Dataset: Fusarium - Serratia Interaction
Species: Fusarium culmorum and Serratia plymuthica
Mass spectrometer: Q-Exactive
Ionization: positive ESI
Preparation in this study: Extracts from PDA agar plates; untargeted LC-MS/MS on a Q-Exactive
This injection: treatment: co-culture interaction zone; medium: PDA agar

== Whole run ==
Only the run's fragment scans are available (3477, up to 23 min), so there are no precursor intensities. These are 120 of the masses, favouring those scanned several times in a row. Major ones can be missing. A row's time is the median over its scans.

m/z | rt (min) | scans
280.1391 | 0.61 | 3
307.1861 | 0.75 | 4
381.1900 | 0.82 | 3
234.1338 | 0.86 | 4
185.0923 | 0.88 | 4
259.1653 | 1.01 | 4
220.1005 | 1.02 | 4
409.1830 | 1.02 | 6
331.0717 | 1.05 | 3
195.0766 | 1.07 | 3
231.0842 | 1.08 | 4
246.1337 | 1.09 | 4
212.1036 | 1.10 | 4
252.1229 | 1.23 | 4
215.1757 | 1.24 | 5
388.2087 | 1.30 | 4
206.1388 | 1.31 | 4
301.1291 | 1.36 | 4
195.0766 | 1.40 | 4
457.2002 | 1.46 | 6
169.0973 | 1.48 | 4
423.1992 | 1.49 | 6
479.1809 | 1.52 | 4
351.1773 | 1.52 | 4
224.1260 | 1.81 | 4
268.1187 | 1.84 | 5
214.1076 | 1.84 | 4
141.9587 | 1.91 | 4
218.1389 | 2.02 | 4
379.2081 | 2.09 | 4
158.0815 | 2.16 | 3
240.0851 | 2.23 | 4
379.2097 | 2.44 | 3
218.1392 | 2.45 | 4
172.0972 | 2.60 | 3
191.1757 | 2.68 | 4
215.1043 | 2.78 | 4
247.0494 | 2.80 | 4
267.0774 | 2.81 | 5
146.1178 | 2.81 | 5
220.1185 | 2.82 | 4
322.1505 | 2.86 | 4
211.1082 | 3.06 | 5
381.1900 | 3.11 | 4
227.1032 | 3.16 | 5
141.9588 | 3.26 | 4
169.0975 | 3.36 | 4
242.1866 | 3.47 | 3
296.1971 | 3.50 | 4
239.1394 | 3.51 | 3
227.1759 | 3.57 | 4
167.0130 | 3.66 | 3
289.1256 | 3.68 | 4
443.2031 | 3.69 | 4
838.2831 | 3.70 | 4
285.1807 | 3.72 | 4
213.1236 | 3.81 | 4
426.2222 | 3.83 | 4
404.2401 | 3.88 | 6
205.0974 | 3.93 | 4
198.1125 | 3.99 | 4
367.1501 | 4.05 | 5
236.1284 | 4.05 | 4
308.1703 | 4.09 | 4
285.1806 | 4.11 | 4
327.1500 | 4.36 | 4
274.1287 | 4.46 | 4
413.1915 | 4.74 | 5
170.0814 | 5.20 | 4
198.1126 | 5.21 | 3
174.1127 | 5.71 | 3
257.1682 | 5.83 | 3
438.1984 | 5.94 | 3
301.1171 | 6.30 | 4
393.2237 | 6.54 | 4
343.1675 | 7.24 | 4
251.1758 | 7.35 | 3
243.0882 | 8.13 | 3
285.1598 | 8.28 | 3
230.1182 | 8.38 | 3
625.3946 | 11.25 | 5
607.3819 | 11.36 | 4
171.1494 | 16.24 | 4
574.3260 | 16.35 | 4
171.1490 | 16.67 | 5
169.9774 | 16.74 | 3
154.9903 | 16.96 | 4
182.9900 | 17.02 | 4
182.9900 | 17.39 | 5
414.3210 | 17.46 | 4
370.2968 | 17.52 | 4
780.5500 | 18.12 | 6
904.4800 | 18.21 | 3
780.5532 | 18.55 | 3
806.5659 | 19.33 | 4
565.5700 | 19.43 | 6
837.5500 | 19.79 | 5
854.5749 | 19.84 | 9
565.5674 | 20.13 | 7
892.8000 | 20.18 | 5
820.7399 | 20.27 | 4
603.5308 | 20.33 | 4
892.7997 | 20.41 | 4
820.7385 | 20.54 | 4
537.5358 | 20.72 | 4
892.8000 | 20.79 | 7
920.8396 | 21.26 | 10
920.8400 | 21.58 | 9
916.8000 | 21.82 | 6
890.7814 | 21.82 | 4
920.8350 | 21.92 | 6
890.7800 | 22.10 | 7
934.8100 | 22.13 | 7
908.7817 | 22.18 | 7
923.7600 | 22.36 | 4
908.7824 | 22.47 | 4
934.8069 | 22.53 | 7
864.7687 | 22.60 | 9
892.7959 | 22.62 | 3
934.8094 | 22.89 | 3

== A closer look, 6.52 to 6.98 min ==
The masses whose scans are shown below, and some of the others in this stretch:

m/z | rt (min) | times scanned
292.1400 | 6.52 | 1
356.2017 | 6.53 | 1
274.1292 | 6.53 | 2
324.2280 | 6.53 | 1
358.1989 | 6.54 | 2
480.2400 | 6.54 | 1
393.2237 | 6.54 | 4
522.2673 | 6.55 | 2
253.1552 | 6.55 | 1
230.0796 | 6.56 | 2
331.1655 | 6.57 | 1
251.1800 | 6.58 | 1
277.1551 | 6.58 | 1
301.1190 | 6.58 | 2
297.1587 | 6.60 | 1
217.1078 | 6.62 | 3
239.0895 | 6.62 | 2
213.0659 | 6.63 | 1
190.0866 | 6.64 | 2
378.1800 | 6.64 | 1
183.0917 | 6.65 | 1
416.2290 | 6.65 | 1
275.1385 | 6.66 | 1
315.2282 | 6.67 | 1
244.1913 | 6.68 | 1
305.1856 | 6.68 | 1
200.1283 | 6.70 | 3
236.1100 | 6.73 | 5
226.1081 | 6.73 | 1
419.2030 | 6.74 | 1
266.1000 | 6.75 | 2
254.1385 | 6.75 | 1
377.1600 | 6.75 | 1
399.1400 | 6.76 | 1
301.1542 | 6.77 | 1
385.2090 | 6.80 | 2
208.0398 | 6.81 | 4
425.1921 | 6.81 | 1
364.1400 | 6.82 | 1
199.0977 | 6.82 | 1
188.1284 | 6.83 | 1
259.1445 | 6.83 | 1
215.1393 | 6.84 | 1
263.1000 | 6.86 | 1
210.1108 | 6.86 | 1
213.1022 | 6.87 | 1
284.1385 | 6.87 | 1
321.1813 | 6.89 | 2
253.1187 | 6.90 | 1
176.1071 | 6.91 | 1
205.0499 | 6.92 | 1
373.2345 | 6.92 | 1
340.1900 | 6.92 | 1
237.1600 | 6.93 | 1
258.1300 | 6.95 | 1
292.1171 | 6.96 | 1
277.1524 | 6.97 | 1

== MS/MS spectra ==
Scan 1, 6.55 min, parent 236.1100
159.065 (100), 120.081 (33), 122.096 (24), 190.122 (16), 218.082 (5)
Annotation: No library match. No formula scored well. Small ions: 122.096 C8H12N+, 120.081 C8H10N+. Often a marker: 120.081 (phenylalanine immonium); isomers are possible.

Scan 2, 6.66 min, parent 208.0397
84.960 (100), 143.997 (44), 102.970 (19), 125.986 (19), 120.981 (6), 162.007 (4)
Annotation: Reads as calcium adduct ion (CaC7H10N3O2+).

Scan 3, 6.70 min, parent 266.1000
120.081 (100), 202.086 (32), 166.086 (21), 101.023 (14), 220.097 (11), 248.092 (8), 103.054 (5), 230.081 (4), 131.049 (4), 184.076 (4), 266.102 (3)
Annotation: Tentative composition C11H17NNaO5+. This ion alone may not settle the call.
Annotated peaks: 101.023 C4H5O3+ | 103.054 C8H7+ | 120.081 C8H10N+ | 131.049 C9H7O+ | 166.086 C9H12NO2+ | 266.102 C11H17NNaO5+ (precursor)

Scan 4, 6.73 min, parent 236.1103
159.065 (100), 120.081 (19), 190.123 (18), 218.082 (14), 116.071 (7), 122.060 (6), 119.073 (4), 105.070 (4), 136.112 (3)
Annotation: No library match. No formula scored well. Small ions: 120.081 C8H10N+. Often a marker: 120.081 (phenylalanine immonium); isomers are possible.

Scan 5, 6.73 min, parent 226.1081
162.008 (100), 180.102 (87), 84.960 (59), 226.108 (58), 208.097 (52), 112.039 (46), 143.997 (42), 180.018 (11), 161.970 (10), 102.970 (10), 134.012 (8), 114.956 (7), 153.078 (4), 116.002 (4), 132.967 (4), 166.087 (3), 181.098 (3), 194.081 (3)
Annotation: The ion is C11H16NO4+. This scan alone may not settle the call.

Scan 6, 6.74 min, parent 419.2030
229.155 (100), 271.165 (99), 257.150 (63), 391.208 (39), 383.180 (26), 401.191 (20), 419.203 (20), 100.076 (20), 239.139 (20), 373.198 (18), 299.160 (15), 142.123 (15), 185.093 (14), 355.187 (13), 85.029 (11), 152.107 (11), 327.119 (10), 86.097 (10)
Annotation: The ion is C18H31N2O9+.
Annotated peaks: 85.029 C4H5O2+ | 86.097 C5H12N+ | 100.076 C5H10NO+ | 142.123 C8H16NO+ | 152.107 C9H14NO+ | 185.093 C8H13N2O3+ | 229.155 C11H21N2O3+ | 239.139 C12H19N2O3+ | 257.150 C12H21N2O4+ | 271.165 C13H23N2O4+ | 299.160 C14H23N2O5+ | 355.187 C17H27N2O6+ (loss of CH2O2 + H2O) | 373.198 C17H29N2O7+ (loss of CH2O2) | 383.180 C18H27N2O7+ (loss of 2 H2O) | 391.208 C17H31N2O8+ (loss of CO) | 401.191 C18H29N2O8+ (loss of H2O) | 419.203 C18H31N2O9+ (precursor)

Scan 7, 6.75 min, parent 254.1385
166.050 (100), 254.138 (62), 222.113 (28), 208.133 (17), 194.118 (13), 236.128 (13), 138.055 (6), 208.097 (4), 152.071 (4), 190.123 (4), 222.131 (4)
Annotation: Tentative composition C13H20NO4+.
Annotated peaks: 138.055 C7H8NO2+ | 166.050 C8H8NO3+ (loss of C5H12O) | 194.118 C11H16NO2+ (loss of C2H4O2) | 208.133 C12H18NO2+ (loss of CH2O2) | 222.113 C12H16NO3+ (loss of CH4O) | 236.128 C13H18NO3+ (loss of H2O) | 254.138 C13H20NO4+ (precursor)

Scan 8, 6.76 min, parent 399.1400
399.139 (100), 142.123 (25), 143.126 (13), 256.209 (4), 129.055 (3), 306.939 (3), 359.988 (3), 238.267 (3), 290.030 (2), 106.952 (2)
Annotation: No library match. No formula scored well. Small ions: 142.123 C8H16NO+, 129.055 C6H9O3+.

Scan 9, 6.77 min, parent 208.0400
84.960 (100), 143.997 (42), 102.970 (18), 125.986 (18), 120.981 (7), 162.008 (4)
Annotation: Reads as calcium adduct ion (CaC7H10N3O2+).

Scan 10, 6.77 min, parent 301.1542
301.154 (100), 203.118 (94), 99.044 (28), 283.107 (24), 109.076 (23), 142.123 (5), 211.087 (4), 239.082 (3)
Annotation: Likely formula C17H20N2O3 ([M+H]+, ion C17H21N2O3+).
Annotated peaks: 99.044 C5H7O2+ | 109.076 C6H9N2+ | 142.123 C8H16NO+ | 203.118 C12H15N2O+ (loss of C5H6O2) | 301.154 C17H21N2O3+ (precursor)
Ranked candidates for C17H20N2O3 [M+H]+: O=C(C1CCOC1)N1CC2CN(c3ccccc3)C(=O)C2C1 (0.20) | other (0.80)

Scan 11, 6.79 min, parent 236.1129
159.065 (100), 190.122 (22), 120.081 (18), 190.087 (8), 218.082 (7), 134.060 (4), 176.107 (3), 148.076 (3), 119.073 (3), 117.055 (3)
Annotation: Likely triacetin, CC(=O)OCC(COC(C)=O)OC(C)=O (C9H14O6, [M+NH4]+). This scan alone may not settle the call.
Annotated peaks: 159.065 C7H11O4+ (loss of C2H7NO2)
Ranked candidates for C9H14O6 [M+NH4]+: triacetin, CC(=O)OCC(COC(C)=O)OC(C)=O (0.85) | other (0.15)

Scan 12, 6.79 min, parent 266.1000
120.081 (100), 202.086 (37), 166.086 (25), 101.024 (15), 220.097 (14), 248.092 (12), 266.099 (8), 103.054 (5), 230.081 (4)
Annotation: Tentative composition C11H17NNaO5+. This ion alone may not settle the call.
Annotated peaks: 101.024 C4H5O3+ | 103.054 C8H7+ | 120.081 C8H10N+ | 166.086 C9H12NO2+ | 266.099 C11H17NNaO5+ (precursor)

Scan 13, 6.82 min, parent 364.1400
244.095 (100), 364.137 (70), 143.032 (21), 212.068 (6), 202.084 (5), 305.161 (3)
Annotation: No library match. Candidate ion formulas, none certain: C13H27NNaO7S+, score 0.16.

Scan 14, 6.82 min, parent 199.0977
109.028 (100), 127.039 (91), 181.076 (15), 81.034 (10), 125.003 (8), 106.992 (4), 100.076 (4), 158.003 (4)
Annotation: Tentative composition C10H15O4+.
Annotated peaks: 81.034 C5H5O+ | 109.028 C6H5O2+ (loss of C4H10O2) | 127.039 C6H7O3+ (loss of C4H8O)

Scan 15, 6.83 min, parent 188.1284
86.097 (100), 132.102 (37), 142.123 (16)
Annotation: Likely formula C9H17NO3 ([M+H]+, ion C9H18NO3+). Likely class: Carboxylic acids and derivatives.
Annotated peaks: 86.097 C5H12N+ | 132.102 C6H14NO2+ (loss of C3H4O) | 142.123 C8H16NO+ (loss of CH2O2)

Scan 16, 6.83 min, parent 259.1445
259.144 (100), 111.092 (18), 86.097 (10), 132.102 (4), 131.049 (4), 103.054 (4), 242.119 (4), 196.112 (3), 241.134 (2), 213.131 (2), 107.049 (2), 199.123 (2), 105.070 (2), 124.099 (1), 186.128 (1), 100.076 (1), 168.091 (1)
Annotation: Likely formula C15H18N2O2 ([M+H]+, ion C15H19N2O2+).
Annotated peaks: 86.097 C5H12N+ | 100.076 C5H10NO+ | 103.054 C8H7+ | 105.070 C8H9+ | 107.049 C7H7O+ | 111.092 C6H11N2+ | 131.049 C9H7O+ | 132.102 C6H14NO2+ | 186.128 C13H16N+ (loss of C2H3NO2) | 196.112 C14H14N+ (loss of CH5NO2) | 199.123 C13H15N2+ (loss of C2H4O2) | 241.134 C15H17N2O+ (loss of H2O) | 242.119 C15H16NO2+ (loss of NH3) | 259.144 C15H19N2O2+ (precursor)
Ranked candidates for C15H18N2O2 [M+H]+: 3-phenyl-2-(3,4,5-trimethylpyrazol-1-yl)propanoic acid, Cc1nn(C(Cc2ccccc2)C(=O)O)c(C)c1C (0.16) | other (0.84)

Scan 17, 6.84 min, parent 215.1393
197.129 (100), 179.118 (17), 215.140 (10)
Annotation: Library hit: Dethiobiotin; C10H18N2O3; [M+H]+; C(CCC(=O)O)CCC1NC(=O)NC1C. Class: Lipids and lipid-like molecules / Fatty Acyls.
Annotated peaks: 179.118 C10H15N2O+ (loss of 2 H2O) | 197.129 C10H17N2O2+ (loss of H2O) | 215.140 C10H19N2O3+ (precursor)

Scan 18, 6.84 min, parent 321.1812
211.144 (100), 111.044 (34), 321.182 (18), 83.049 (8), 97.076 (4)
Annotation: Likely formula C17H24N2O4 ([M+H]+, ion C17H25N2O4+).
Annotated peaks: 83.049 C5H7O+ | 97.076 C5H9N2+ | 111.044 C6H7O2+ | 211.144 C11H19N2O2+ | 321.182 C17H25N2O4+ (precursor)
Ranked candidates for C17H24N2O4 [M+H]+: CC(C)(C)c1cc(CC2(NCc3ccc(CO)o3)COC2)no1 (0.22) | CC(C)Cc1cc(CC2(NCc3ccc(CO)o3)COC2)no1 (0.12) | CC1(C)C(Cc2cc(CO)on2)CC1NCc1ccc(CO)o1 (0.08) | other (0.58)

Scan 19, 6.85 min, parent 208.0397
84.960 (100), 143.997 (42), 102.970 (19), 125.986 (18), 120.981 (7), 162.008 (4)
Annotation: Reads as calcium adduct ion (CaC7H10N3O2+).

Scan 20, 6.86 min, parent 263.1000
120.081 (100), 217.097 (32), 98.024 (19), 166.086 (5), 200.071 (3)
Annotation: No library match. No formula scored well. Small ions: 120.081 C8H10N+, 98.024 C4H4NO2+. Often a marker: 120.081 (phenylalanine immonium); isomers are possible.

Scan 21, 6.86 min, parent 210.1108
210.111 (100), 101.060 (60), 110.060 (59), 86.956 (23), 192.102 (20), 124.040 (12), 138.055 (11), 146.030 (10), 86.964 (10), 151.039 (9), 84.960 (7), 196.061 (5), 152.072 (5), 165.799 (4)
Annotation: Elutes with scan 15, and the two masses fit one molecule, C9H17NO3, as [M+H]+ there and [M+Na]+ here. So this ion is probably C9H17NNaO3+.
Annotated peaks: 101.060 C5H9O2+ | 110.060 C6H8NO+ | 210.111 C9H17NNaO3+ (precursor)

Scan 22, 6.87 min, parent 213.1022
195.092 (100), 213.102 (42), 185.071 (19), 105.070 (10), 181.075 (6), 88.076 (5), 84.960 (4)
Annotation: Likely formula C13H12N2O ([M+H]+, ion C13H13N2O+).
Annotated peaks: 105.070 C8H9+ | 181.075 C12H9N2+ (loss of CH4O) | 185.071 C11H9N2O+ (loss of C2H4) | 195.092 C13H11N2+ (loss of H2O) | 213.102 C13H13N2O+ (precursor)
Ranked candidates for C13H12N2O [M+H]+: Cordysinin C, CC(O)c1nccc2c1[nH]c1ccccc12 (0.14) | 2-(9H-beta-Carbolin-1-yl)ethanol, OCCc1nccc2c1[nH]c1ccccc12 (0.06) | 1-(1H-perimidin-2-yl)ethanol, CC(O)C1=Nc2cccc3cccc(c23)N1 (0.04) | 1-(9H-pyrido[3,4-b]indol-3-yl)ethanol, CC(O)c1cc2c(cn1)[nH]c1ccccc12 (0.03) | other (0.73)

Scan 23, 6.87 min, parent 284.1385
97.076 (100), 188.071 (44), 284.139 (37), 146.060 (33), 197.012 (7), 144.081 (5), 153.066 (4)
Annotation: The ion is C16H18N3O2+.
Annotated peaks: 97.076 C5H9N2+ | 144.081 C10H10N+ | 146.060 C9H8NO+ | 153.066 C7H9N2O2+ | 188.071 C11H10NO2+ (loss of C5H8N2) | 284.139 C16H18N3O2+ (precursor)

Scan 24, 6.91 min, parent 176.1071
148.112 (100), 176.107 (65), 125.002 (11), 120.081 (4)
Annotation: The ion is C11H14NO+.
Annotated peaks: 120.081 C8H10N+ (loss of C3H4O) | 148.112 C10H14N+ (loss of CO) | 176.107 C11H14NO+ (precursor)

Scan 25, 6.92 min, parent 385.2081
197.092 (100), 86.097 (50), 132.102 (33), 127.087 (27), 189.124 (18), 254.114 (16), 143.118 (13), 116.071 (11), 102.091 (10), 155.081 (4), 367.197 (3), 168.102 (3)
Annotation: Likely formula C17H28N4O6 ([M+H]+, ion C17H29N4O6+).
Annotated peaks: 86.097 C5H12N+ | 102.091 C5H12NO+ | 116.071 C5H10NO2+ | 127.087 C6H11N2O+ | 132.102 C6H14NO2+ | 143.118 C7H15N2O+ | 155.081 C7H11N2O2+ | 189.124 C8H17N2O3+ | 197.092 C9H13N2O3+ | 254.114 C11H16N3O4+

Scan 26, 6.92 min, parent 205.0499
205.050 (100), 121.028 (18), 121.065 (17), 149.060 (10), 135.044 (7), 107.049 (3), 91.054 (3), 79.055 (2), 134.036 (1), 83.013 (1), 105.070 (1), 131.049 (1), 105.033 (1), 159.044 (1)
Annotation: Likely formula C11H8O4 ([M+H]+, ion C11H9O4+).
Annotated peaks: 83.013 C4H3O2+ | 91.054 C7H7+ | 105.070 C8H9+ (loss of C3O4) | 107.049 C7H7O+ (loss of C4H2O3) | 121.028 C7H5O2+ (loss of C4H4O2) | 121.065 C8H9O+ (loss of C3O3) | 135.044 C8H7O2+ (loss of C3H2O2) | 149.060 C9H9O2+ (loss of C2O2) | 205.050 C11H9O4+ (precursor)
Ranked candidates for C11H8O4 [M+H]+: 3-hydroxy-2-(4-hydroxyphenyl)pyran-4-one, O=c1ccoc(-c2ccc(O)cc2)c1O (0.05) | 6-[(E)-2-(furan-2-yl)ethenyl]-4-hydroxypyran-2-one, O=c1cc(O)cc(C=Cc2ccco2)o1 (0.05) | other (0.90)

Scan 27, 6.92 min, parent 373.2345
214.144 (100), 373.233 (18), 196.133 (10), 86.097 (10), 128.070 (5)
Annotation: Tentative composition C18H33N2O6+.
Annotated peaks: 86.097 C5H12N+ | 128.070 C6H10NO2+ | 196.133 C11H18NO2+ | 214.144 C11H20NO3+ | 373.233 C18H33N2O6+ (precursor)

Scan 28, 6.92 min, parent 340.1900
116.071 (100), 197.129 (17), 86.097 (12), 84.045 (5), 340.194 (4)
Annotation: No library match. Candidate ion formulas, none certain: C13H30N3O5S+, score 0.67. Top candidate: [M+H]+ of C13H29N3O5S. Under C13H30N3O5S+: assigned ions: 197.129 C10H17N2O2+, 116.071 C5H10NO2+, 86.097 C5H12N+, 84.045 C4H6NO+.

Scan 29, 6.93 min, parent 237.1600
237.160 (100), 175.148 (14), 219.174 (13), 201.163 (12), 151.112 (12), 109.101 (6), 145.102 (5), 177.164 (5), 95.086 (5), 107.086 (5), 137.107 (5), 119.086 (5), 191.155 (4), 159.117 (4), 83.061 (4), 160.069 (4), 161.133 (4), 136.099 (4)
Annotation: Tentative composition C13H21N2O2+.
Annotated peaks: 83.061 C4H7N2+ | 95.086 C7H11+ | 107.086 C8H11+ | 109.101 C8H13+ | 119.086 C9H11+ | 136.099 C8H12N2+• | 137.107 C8H13N2+ | 145.102 C11H13+ (loss of C2H8N2O2) | 151.112 C10H15O+ (loss of C3H6N2O) | 159.117 C12H15+ (loss of CH6N2O2) | 161.133 C12H17+ (loss of CH4N2O2) | 191.155 C12H19N2+ (loss of CH2O2) | 237.160 C13H21N2O2+ (precursor)

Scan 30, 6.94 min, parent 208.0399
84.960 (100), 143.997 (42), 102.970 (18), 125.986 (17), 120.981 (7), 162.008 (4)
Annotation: Reads as calcium adduct ion (CaC7H10N3O2+).

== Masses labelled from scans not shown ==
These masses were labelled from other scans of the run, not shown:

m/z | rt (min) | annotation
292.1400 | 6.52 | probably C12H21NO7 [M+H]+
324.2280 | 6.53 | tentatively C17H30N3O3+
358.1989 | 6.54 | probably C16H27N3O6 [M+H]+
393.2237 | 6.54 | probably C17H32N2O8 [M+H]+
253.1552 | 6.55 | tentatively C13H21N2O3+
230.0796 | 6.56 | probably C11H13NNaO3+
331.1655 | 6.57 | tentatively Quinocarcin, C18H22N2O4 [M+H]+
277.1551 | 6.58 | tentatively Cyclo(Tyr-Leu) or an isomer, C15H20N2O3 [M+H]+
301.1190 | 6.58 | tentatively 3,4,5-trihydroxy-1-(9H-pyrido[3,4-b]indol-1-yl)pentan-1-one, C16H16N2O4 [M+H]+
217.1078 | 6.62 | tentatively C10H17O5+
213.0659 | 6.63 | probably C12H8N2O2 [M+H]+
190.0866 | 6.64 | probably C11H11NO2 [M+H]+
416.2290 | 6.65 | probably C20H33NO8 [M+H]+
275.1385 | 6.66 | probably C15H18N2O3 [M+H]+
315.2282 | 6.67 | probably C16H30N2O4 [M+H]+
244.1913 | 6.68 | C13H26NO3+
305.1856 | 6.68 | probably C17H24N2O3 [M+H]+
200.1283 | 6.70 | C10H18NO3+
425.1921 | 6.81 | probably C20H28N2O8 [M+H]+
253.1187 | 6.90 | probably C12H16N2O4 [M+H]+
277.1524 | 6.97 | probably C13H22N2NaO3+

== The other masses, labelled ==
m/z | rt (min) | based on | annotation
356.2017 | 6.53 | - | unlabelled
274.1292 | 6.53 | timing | probably [M+H-H2O]+ of the molecule that gives 292.1400 (C12H21NO7)
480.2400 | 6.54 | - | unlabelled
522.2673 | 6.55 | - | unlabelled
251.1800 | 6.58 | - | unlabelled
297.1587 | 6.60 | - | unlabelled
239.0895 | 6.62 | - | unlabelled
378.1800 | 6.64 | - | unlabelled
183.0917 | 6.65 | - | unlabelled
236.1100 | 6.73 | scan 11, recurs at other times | likely triacetin, C9H14O6 [M+NH4]+ (perhaps background, or a peak's tail)
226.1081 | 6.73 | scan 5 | probably C11H16NO4+
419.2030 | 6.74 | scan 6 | C18H31N2O9+
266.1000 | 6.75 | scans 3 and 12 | tentatively C11H17NNaO5+
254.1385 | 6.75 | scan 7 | tentatively C13H20NO4+
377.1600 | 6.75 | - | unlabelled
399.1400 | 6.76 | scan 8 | unlabelled
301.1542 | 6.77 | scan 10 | probably C17H20N2O3 [M+H]+
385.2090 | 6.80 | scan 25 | probably C17H28N4O6 [M+H]+
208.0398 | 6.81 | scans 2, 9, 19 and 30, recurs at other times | probably a calcium adduct ion (perhaps background, or a peak's tail)
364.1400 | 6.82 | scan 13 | unlabelled
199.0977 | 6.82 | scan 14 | tentatively C10H15O4+
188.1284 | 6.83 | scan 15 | probably C9H17NO3 [M+H]+
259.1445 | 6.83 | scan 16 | probably C15H18N2O2 [M+H]+
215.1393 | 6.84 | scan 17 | putatively Dethiobiotin, C10H18N2O3 [M+H]+
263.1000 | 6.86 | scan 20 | unlabelled
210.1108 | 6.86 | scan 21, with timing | probably [M+Na]+ of the molecule that gives 188.1284 (C9H17NO3)
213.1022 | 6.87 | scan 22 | probably C13H12N2O [M+H]+
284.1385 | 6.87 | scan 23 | C16H18N3O2+
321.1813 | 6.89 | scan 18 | probably C17H24N2O4 [M+H]+
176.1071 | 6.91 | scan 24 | C11H14NO+
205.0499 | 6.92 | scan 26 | probably C11H8O4 [M+H]+
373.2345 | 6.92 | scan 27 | tentatively C18H33N2O6+
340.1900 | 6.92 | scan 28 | unlabelled
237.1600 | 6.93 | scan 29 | tentatively C13H21N2O2+
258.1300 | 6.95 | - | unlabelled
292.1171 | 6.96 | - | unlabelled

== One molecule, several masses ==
- At 6.52 min, 2 masses probably come from one molecule, C12H21NO7: 292.1400 [M+H]+ and 274.1292 [M+H-H2O]+.
- At 6.83 min, 2 masses probably come from one molecule, C9H17NO3: 188.1284 [M+H]+ and 210.1108 [M+Na]+.